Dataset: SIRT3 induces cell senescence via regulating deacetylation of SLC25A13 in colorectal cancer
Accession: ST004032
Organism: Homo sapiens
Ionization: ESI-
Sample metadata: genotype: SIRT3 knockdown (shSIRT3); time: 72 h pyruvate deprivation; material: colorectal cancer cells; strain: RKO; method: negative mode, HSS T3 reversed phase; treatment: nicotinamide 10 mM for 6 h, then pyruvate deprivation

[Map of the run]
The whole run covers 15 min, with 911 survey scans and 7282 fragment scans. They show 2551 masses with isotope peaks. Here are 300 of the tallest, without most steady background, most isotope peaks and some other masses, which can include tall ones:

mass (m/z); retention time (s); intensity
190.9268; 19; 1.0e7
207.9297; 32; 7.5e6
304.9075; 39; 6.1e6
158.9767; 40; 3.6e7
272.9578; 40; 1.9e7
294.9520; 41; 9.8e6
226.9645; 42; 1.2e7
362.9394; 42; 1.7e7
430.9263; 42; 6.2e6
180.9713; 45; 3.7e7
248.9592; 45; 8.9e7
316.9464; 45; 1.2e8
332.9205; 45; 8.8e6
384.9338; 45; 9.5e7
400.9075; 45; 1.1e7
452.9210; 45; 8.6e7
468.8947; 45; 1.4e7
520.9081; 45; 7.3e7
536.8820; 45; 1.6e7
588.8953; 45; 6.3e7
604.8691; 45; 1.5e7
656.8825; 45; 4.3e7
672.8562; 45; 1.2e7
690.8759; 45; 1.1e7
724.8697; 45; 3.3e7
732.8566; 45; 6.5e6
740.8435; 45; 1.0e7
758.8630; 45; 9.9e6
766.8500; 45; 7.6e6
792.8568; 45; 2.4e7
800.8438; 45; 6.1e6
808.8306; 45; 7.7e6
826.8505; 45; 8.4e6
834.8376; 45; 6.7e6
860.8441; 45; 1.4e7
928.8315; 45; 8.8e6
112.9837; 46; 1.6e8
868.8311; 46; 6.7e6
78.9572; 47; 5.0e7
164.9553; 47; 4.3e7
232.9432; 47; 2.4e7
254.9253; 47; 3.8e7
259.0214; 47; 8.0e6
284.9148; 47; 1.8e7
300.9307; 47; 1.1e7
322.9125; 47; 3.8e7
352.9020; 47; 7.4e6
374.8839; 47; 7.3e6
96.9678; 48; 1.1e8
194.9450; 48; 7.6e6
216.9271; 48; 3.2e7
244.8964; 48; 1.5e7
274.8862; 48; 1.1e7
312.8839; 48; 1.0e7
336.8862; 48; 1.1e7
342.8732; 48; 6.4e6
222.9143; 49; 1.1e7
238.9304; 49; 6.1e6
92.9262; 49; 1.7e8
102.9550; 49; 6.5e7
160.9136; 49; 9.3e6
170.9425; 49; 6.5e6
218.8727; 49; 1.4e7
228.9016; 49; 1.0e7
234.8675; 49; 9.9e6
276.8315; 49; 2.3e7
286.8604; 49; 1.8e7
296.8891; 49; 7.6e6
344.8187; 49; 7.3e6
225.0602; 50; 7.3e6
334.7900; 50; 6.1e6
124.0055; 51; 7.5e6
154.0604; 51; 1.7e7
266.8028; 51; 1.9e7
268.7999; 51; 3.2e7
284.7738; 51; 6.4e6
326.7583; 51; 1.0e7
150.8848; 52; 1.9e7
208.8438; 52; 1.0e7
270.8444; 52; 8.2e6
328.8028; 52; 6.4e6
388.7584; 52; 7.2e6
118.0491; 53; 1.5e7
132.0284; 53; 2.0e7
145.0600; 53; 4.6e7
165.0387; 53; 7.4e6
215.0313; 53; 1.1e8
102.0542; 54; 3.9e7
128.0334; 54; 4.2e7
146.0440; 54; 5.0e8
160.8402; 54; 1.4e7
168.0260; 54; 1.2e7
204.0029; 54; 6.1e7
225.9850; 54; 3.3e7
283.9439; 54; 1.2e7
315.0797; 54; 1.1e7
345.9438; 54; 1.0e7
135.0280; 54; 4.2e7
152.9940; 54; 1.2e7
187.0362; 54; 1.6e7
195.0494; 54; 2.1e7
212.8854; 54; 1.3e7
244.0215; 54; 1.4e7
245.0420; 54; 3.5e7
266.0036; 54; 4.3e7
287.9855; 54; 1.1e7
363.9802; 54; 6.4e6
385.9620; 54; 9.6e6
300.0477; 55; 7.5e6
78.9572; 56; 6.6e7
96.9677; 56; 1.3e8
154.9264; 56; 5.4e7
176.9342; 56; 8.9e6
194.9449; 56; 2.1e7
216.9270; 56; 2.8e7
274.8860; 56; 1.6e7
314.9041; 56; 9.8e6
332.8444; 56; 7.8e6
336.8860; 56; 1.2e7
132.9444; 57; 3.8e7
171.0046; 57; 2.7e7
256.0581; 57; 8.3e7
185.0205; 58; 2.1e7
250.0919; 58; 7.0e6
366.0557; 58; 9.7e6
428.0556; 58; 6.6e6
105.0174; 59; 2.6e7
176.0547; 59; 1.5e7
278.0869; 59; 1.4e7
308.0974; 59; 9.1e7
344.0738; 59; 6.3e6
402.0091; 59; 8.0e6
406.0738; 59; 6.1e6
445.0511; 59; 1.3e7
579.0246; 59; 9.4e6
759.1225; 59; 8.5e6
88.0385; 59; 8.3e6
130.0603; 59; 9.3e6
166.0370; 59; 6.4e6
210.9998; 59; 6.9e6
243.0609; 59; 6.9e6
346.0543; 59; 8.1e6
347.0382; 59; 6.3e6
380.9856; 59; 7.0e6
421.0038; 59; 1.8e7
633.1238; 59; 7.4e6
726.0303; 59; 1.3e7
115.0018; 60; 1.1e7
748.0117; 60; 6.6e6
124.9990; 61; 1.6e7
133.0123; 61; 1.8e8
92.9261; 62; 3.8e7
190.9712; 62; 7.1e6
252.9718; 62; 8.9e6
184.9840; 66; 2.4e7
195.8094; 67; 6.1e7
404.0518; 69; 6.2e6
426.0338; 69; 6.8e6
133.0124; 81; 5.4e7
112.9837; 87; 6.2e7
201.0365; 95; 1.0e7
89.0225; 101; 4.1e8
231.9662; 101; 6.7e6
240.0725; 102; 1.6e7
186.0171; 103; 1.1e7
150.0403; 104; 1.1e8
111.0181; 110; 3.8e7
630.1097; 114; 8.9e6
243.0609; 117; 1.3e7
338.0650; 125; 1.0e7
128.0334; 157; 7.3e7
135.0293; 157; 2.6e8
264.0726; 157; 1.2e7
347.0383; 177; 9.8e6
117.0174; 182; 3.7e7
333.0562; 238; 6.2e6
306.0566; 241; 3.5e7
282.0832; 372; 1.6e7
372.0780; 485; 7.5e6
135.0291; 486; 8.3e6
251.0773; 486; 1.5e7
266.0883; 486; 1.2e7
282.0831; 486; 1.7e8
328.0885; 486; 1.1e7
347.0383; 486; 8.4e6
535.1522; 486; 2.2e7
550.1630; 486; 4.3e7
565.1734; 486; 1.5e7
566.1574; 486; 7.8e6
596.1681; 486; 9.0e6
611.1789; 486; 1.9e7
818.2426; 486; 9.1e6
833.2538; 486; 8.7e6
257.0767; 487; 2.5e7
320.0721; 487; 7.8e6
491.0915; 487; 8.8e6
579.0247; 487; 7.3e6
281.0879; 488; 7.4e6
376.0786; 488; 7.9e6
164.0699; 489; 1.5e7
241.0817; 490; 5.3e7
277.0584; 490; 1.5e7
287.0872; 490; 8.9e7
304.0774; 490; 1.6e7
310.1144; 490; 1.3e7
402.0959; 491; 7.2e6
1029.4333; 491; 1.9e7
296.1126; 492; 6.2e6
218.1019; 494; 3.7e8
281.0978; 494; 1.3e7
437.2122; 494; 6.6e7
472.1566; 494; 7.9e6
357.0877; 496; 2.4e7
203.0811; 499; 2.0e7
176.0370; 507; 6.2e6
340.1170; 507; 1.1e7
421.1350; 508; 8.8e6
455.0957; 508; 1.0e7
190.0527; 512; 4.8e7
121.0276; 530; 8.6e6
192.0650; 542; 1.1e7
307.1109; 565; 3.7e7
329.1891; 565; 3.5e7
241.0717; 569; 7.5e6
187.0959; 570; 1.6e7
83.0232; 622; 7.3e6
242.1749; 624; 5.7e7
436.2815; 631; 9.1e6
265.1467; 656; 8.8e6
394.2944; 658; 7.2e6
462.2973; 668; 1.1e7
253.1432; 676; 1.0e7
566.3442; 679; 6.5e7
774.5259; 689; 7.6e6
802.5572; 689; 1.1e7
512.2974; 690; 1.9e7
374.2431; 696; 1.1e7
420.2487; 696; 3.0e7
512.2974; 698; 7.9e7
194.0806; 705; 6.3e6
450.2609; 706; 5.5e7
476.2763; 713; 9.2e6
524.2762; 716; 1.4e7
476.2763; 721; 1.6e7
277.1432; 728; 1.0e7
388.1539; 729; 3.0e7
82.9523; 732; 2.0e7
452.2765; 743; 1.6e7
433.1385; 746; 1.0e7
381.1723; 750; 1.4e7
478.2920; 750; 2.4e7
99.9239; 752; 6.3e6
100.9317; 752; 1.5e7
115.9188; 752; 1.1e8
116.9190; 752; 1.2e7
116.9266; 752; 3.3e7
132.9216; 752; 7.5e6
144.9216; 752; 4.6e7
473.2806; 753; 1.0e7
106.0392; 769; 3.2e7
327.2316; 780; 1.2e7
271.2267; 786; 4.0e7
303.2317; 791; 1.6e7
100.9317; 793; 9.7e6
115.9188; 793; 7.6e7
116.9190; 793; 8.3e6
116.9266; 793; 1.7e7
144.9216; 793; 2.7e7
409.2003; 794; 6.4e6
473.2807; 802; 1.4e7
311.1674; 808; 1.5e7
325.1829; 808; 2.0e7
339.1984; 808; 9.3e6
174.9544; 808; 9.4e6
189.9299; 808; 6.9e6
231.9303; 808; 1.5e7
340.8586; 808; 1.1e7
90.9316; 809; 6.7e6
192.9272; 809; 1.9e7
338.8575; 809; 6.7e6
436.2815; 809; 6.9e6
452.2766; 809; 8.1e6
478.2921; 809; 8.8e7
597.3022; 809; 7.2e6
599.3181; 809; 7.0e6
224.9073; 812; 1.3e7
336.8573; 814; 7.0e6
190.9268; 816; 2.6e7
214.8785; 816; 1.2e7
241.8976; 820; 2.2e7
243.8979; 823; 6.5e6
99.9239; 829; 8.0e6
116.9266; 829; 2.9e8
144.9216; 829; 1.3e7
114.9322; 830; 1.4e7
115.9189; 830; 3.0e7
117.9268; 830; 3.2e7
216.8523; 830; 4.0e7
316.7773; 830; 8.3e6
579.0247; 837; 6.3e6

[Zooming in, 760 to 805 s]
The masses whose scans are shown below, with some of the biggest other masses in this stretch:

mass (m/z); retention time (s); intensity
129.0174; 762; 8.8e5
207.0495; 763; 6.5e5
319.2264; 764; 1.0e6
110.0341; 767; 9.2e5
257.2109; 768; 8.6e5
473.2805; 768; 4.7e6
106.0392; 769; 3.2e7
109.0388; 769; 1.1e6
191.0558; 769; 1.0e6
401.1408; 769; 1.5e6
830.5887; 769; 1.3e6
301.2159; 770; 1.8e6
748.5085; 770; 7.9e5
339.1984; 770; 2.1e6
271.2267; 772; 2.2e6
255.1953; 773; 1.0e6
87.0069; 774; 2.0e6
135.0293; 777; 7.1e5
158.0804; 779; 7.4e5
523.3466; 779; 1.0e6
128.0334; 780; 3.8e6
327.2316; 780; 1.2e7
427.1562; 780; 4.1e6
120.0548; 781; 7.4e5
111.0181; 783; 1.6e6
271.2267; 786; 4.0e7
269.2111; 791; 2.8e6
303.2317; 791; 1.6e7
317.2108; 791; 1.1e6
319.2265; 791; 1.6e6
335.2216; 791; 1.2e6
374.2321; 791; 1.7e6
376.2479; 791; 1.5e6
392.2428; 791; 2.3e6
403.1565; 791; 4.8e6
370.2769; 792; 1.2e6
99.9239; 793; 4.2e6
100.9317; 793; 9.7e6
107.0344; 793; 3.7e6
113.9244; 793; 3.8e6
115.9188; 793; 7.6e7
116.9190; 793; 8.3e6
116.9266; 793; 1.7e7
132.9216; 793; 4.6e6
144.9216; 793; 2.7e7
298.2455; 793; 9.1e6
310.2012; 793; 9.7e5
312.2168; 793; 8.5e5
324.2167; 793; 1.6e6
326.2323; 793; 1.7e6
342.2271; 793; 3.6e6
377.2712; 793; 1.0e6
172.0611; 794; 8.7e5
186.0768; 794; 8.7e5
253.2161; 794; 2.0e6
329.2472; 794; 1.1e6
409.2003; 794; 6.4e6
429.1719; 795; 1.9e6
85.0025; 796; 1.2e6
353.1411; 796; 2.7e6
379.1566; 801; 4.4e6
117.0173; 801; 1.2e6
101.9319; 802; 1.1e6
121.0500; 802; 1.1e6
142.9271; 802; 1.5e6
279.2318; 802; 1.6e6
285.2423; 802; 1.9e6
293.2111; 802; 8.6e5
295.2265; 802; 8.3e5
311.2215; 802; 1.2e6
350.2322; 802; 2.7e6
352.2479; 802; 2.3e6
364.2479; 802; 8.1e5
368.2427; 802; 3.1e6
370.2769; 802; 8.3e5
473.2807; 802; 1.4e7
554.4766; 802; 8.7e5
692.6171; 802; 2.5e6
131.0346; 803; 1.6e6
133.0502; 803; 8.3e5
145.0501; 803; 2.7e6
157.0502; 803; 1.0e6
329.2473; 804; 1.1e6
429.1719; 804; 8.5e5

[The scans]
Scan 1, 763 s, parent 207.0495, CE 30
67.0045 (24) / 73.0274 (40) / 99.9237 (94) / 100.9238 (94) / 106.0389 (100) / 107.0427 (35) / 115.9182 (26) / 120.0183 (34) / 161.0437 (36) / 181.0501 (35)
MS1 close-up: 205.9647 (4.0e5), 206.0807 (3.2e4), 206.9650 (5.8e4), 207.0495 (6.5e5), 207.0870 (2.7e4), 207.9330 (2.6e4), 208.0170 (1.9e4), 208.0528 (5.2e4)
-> Losses from the precursor: CH2O2 to 161.0437.

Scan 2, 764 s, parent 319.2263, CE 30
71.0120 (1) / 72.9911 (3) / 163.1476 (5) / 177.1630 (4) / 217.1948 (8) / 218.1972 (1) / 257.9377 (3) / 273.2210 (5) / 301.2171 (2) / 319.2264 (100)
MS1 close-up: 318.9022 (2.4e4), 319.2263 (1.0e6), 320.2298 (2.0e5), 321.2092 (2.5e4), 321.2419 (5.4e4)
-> Assigned product ions: 273.2210 C19H29O-, 217.1948 C16H25-, 177.1630 C13H21-, 163.1476 C12H19-. The ion is C20H31O3-. (p = 1.00)

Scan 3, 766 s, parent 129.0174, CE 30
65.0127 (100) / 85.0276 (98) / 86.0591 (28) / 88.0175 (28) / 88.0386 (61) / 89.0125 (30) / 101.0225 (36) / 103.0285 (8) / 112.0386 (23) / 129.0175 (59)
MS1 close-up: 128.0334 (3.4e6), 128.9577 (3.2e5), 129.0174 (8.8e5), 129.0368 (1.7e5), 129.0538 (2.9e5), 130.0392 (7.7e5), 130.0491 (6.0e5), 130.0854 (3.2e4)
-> Losses from the precursor: CO to 101.0225, CO2 to 85.0276.

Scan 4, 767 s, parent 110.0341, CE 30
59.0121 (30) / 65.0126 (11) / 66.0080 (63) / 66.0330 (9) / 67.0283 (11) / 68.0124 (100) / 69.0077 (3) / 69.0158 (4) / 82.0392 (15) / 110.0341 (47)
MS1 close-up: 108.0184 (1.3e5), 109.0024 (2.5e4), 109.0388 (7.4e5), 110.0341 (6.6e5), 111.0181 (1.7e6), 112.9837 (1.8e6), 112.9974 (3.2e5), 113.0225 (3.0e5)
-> Losses from the precursor: CO to 82.0392, HNCO to 67.0283, CH3NO to 65.0126.

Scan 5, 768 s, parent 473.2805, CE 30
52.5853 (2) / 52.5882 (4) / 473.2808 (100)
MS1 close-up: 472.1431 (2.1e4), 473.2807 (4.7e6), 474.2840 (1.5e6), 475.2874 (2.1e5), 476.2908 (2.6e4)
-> The ion is C28H42O4P-. A better scan would help confirm this.

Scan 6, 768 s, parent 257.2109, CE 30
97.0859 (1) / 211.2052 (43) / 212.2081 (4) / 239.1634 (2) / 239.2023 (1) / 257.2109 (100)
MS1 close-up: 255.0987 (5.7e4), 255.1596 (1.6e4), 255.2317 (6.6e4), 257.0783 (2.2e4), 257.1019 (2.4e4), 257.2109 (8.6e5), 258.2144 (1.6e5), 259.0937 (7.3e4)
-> The ion is C15H29O3-. (p = 1.00) Likely class: Fatty Acyls.

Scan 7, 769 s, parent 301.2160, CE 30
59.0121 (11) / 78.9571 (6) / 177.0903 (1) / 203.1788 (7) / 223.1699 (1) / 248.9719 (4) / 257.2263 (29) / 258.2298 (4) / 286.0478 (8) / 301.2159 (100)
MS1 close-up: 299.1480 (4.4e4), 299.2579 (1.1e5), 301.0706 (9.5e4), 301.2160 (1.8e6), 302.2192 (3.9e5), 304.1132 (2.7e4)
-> The ion is C20H29O2-. This ion alone may not settle the call. (p = 0.98)

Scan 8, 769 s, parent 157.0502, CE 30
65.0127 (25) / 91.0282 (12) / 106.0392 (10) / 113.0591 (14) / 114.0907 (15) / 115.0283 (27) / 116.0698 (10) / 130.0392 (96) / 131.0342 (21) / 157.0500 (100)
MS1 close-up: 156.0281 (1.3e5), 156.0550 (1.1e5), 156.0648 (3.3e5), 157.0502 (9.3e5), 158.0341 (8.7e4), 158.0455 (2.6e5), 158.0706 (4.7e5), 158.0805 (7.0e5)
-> Ion formula probably C7H9O4-. The call may need more than this one scan. Some main peaks are unassigned, so the spectrum may be mixed.

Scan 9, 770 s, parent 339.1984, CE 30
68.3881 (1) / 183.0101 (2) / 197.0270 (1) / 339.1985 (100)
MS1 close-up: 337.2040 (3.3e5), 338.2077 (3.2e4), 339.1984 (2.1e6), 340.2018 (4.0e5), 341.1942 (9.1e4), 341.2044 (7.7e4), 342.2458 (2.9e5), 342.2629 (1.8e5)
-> Assigned ions: 197.0270 C9H9O3S-, 183.0101 C8H7O3S-. C19H31O3S-; most likely C19H32O3S as [M-H]-. No structure assigned. (p = 0.95) Likely class: Benzene and substituted derivatives.

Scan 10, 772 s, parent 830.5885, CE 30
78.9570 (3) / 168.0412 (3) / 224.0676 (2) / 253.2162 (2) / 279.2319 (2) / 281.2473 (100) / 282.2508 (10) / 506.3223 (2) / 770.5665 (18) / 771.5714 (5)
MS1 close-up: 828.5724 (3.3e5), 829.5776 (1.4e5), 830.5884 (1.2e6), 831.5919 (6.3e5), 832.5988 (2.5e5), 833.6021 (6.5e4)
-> Assigned ions: 770.5665 C43H81NO8P-, 281.2473 C18H33O2-. Fragments are those of a phosphatidylcholine. Mass fits PC 18:1_18:1, C44H84NO8P, as [M+HCOO]-.

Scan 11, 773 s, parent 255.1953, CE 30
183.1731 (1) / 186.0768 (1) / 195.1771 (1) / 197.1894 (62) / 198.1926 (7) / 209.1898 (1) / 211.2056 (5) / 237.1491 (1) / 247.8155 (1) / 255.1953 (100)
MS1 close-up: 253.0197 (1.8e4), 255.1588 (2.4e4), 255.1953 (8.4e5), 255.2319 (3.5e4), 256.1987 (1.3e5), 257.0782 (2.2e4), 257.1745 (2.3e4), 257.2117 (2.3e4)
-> Assigned product ions: 211.2056 C14H27O-, 197.1894 C13H25O-. The ion is C15H27O3-. (p = 0.97)

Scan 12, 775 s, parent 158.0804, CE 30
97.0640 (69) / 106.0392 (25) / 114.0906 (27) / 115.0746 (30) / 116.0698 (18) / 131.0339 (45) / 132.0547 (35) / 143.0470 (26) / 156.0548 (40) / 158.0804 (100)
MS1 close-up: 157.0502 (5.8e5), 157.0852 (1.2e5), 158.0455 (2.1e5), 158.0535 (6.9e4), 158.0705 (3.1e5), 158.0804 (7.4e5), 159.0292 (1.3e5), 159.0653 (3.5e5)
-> Losses from the precursor: C2H2O to 116.0698, HNCO to 115.0746, CO2 to 114.0906.

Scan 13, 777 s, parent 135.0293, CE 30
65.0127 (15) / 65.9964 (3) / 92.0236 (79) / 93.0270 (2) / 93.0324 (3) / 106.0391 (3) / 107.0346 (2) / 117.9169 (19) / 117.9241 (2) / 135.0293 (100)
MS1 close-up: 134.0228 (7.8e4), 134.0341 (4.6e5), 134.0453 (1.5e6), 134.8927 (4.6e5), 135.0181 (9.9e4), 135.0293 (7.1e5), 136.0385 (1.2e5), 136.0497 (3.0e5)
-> Ion formula probably C4H7O5-. The call may need more than this one scan. The spectrum may be mixed.

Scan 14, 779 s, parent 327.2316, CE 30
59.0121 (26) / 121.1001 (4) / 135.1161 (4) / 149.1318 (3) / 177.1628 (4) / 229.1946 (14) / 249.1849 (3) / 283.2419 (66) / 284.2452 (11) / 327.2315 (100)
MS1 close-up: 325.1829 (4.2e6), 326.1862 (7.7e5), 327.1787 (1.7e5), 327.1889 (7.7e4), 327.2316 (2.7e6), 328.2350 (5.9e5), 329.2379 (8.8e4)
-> Peaks explained: 283.2419 C21H31-, 229.1946 C17H25-, 135.1161 C10H15-. Tentatively the lipid FA 22:6 (C22H32O2, [M-H]-). (p = 0.51)

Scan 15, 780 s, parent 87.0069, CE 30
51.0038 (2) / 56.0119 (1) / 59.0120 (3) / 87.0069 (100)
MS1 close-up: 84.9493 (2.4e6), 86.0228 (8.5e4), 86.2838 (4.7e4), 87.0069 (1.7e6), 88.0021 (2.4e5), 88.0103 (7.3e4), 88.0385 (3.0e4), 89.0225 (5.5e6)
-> Likely inorganic or metal-containing ion. A better scan would help confirm this. (p = 0.78)

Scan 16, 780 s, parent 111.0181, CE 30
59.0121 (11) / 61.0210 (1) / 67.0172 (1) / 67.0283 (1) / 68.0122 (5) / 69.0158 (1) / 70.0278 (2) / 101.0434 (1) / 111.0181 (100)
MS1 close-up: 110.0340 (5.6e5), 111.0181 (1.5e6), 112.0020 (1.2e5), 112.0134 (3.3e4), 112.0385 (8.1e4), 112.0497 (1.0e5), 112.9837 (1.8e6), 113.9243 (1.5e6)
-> Losses from the precursor: HNCO to 68.0122, CO2 to 67.0283.

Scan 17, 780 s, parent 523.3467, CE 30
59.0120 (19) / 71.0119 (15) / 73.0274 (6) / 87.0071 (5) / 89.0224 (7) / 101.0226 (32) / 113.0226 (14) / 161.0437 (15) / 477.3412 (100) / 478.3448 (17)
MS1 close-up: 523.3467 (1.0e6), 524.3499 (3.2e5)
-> Assigned product ions: 477.3412 C25H49O8-, 161.0437 C6H9O5-. The ion is C26H51O10-. (p = 0.98)

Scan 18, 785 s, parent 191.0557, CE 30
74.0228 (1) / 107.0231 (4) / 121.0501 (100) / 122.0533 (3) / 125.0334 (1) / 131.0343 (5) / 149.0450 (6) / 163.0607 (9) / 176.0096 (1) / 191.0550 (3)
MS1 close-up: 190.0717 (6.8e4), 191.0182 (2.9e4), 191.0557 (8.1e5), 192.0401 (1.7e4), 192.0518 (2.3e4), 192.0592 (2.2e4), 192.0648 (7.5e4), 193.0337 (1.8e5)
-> Ion formula probably C7H11O6-. This ion alone may not settle the call. (p = 0.79)

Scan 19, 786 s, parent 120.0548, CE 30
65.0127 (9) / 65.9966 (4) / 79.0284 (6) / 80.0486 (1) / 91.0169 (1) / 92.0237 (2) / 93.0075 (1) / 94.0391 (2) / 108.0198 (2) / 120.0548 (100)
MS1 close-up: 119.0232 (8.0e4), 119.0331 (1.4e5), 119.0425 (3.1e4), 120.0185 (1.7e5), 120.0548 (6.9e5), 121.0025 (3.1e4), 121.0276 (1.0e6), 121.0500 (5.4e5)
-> Losses from the precursor: C2H4 to 92.0237.

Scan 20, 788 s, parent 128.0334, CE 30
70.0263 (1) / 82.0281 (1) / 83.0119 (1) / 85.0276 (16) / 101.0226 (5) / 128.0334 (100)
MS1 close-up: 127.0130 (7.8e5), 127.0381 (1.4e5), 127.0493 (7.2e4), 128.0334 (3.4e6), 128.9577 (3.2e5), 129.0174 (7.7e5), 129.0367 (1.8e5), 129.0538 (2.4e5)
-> Losses from the precursor: HCN to 101.0226, HNCO to 85.0276.

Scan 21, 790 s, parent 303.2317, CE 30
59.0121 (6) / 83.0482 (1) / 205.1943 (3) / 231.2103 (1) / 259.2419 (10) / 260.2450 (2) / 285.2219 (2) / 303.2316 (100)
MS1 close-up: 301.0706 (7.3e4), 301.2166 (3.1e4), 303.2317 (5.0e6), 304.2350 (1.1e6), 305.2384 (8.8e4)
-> C20H31O2-; most likely C20H32O2 as [M-H]-. No structure assigned. (p = 0.97) Likely class: Fatty Acyls.

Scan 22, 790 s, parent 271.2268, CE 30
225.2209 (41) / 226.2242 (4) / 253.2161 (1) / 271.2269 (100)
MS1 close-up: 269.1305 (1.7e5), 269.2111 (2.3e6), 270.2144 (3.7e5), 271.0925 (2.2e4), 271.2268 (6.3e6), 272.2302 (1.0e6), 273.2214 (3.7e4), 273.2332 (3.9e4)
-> The ion is C16H31O3-. (p = 1.00) Likely class: Fatty Acyls.

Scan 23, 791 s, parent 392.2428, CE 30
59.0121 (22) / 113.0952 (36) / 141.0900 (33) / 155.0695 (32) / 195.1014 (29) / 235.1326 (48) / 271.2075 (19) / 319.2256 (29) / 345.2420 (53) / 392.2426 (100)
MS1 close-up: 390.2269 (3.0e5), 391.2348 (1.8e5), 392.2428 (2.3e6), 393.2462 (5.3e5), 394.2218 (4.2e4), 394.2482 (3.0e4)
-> Fragments: 235.1326 C14H19O3-, 155.0695 C8H11O3-. Ion formula probably C22H34NO5-. (p = 0.69)

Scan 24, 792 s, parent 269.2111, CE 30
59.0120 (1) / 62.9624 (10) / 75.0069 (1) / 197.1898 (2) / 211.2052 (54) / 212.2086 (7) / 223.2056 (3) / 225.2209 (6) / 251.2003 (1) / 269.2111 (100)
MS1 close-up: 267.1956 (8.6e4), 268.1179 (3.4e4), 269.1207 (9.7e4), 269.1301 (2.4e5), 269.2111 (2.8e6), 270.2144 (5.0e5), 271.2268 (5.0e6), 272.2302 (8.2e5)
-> Assigned ions: 225.2209 C15H29O-, 211.2052 C14H27O-. The ion is C16H29O3-. (p = 0.99)

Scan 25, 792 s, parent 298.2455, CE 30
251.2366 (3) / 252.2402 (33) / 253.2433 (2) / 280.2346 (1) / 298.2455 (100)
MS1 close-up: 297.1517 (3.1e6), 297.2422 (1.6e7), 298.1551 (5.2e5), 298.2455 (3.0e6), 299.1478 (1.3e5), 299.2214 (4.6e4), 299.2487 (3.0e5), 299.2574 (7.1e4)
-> The ion is C18H33O3-. The selected precursor is its M+1 isotope peak.

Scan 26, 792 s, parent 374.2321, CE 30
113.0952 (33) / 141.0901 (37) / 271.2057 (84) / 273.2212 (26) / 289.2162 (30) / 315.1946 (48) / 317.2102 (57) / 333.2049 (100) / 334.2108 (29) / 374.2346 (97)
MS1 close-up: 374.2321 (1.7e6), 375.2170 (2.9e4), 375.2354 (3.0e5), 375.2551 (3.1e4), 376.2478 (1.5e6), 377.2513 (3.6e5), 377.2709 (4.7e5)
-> Formula candidates: C22H32NO4- 0.92. If right, neutral C22H33NO4, [M-H]-. Assuming C22H32NO4-: assigned product ions: 333.2049 C20H29O4-, 317.2102 C20H29O3-, 315.1946 C20H27O3-, 271.2057 C19H27O-.

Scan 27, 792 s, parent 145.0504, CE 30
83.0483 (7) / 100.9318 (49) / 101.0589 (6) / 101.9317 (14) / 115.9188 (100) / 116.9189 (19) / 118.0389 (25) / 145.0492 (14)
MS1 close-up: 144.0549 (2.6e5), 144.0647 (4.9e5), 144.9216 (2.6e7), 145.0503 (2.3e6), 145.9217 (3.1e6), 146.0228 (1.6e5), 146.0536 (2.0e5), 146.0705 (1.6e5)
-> Likely inorganic or metal-containing ion. (p = 0.80) The spectrum may be mixed.

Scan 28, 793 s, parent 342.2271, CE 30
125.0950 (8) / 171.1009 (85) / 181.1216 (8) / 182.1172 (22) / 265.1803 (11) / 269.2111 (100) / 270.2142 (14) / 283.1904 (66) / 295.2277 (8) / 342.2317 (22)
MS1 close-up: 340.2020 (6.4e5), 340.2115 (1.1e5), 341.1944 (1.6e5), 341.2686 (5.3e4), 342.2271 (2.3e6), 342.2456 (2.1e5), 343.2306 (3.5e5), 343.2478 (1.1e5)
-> Fragments: 283.1904 C16H27O4-, 269.2111 C16H29O3-, 171.1009 C9H15O3-. C18H32NO5-; most likely C18H33NO5 as [M-H]-. No structure assigned. (p = 0.97)

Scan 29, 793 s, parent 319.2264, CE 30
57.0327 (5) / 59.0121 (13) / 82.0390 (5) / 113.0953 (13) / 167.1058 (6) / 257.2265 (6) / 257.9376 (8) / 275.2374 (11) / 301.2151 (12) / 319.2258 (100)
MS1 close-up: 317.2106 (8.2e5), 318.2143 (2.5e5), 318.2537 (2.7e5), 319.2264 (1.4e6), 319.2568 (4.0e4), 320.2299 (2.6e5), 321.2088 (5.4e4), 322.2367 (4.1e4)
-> Appears at about the same time as scan 23, whose fragments include this mass, so it may be a piece formed before the scan. From this scan alone: Assigned ions: 301.2151 C20H29O2-, 257.2265 C19H29-, 167.1058 C10H15O2-. The ion is C20H31O3-.

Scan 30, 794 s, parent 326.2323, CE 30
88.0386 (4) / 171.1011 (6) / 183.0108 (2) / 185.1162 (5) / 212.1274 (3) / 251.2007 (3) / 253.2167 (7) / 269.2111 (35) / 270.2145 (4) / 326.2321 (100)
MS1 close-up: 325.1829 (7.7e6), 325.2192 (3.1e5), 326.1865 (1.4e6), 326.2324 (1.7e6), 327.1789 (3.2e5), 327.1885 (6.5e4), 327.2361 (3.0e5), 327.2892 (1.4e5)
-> Fragments: 269.2111 C16H29O3-, 253.2167 C16H29O2-, 251.2007 C16H27O2-, 212.1274 C11H18NO3-, 185.1162 C10H17O3-, 171.1011 C9H15O3-. Ion formula probably C18H32NO4-. (p = 0.69)

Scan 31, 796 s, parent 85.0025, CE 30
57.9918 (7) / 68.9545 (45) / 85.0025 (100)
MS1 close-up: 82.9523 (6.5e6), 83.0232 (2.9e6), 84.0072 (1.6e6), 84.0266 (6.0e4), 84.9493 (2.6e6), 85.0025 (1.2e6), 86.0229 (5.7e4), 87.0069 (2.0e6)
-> Likely inorganic or metal-containing ion. A better scan would help confirm this. (p = 0.78) The spectrum may be mixed.

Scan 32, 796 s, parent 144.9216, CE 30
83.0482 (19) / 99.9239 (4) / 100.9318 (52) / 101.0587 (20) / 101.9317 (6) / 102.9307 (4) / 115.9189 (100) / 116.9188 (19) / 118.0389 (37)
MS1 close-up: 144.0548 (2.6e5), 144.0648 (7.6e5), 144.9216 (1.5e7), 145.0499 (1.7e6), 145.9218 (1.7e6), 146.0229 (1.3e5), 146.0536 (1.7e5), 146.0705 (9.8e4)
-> Likely inorganic or metal-containing ion. (p = 0.80)

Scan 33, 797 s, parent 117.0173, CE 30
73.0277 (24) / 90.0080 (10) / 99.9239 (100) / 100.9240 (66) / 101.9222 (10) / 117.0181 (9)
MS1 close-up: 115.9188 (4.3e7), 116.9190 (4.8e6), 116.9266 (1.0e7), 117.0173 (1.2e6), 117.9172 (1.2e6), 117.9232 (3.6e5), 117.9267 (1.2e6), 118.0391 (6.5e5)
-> Likely inorganic or metal-containing ion. (p = 0.80) The spectrum may be mixed.

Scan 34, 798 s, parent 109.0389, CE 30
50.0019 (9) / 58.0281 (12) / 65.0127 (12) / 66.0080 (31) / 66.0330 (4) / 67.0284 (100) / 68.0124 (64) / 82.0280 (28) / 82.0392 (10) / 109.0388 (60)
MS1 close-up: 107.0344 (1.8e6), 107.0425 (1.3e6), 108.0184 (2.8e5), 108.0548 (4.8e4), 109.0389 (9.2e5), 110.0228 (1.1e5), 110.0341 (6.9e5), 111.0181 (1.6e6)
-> Losses from the precursor: HCN to 82.0280, C2H2O to 67.0284.

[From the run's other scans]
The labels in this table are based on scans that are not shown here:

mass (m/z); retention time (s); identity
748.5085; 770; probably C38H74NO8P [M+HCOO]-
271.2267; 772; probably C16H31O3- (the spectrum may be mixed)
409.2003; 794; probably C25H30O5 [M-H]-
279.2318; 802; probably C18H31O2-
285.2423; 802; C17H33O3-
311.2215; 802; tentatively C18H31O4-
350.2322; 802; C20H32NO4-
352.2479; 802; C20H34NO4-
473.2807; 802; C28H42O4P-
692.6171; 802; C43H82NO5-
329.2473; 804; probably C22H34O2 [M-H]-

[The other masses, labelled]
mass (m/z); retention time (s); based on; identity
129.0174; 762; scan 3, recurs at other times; no label (perhaps background, or a peak's tail)
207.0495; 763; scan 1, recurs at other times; no label (perhaps background, or a peak's tail)
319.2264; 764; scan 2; C20H31O3-
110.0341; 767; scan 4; no label
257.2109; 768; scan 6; C15H29O3-
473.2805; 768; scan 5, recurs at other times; probably C28H42O4P- (perhaps background, or a peak's tail)
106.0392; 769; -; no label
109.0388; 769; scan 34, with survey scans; probably an isotope peak of 106.0392
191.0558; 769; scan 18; tentatively C7H11O6-
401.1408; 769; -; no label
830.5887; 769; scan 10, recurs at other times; PC 18:1_18:1, C44H84NO8P [M+HCOO]- (perhaps background, or a peak's tail)
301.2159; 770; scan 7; probably C20H29O2-
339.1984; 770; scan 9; probably C19H32O3S [M-H]-
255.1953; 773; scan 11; C15H27O3-
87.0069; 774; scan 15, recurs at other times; probably an inorganic or metal-containing ion (perhaps background, or a peak's tail)
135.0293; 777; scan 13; tentatively C4H7O5- (the spectrum may be mixed)
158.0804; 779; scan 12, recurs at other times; no label (perhaps background, or a peak's tail)
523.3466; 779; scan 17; C26H51O10-
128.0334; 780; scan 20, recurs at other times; no label (perhaps background, or a peak's tail)
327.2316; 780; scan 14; tentatively FA 22:6, C22H32O2 [M-H]-
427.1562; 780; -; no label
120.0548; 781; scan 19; no label
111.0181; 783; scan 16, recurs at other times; no label (perhaps background, or a peak's tail)
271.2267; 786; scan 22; C16H31O3-
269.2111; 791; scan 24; C16H29O3-
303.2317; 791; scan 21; probably C20H32O2 [M-H]-
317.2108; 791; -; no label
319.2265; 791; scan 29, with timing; C20H31O3-, probably an in-source fragment of the molecule that gives 392.2428 (tentatively C22H34NO5-)
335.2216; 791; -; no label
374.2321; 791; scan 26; no label
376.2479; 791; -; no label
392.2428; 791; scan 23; tentatively C22H34NO5-
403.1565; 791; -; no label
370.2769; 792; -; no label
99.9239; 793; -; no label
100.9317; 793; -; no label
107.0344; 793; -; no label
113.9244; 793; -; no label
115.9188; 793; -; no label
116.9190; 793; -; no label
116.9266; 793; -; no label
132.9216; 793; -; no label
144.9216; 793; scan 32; probably an inorganic or metal-containing ion
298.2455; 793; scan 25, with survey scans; probably an isotope peak of 297.2422
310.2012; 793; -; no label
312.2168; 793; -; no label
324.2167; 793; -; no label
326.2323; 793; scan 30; tentatively C18H32NO4-
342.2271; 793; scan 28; probably C18H33NO5 [M-H]-
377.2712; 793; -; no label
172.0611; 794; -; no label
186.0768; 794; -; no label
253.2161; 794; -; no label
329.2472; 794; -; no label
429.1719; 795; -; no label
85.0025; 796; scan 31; probably an inorganic or metal-containing ion
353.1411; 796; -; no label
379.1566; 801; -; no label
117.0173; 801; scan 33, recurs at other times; probably an inorganic or metal-containing ion (perhaps background, or a peak's tail)
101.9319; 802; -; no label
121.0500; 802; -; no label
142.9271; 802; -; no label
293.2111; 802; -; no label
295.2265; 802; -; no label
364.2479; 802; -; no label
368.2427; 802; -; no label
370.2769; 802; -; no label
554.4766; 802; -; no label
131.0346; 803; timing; probably an in-source fragment of the molecule that gives 157.0502 (tentatively C7H9O4-)
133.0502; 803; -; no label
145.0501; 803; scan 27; probably an inorganic or metal-containing ion
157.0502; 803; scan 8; tentatively C7H9O4- (the spectrum may be mixed)
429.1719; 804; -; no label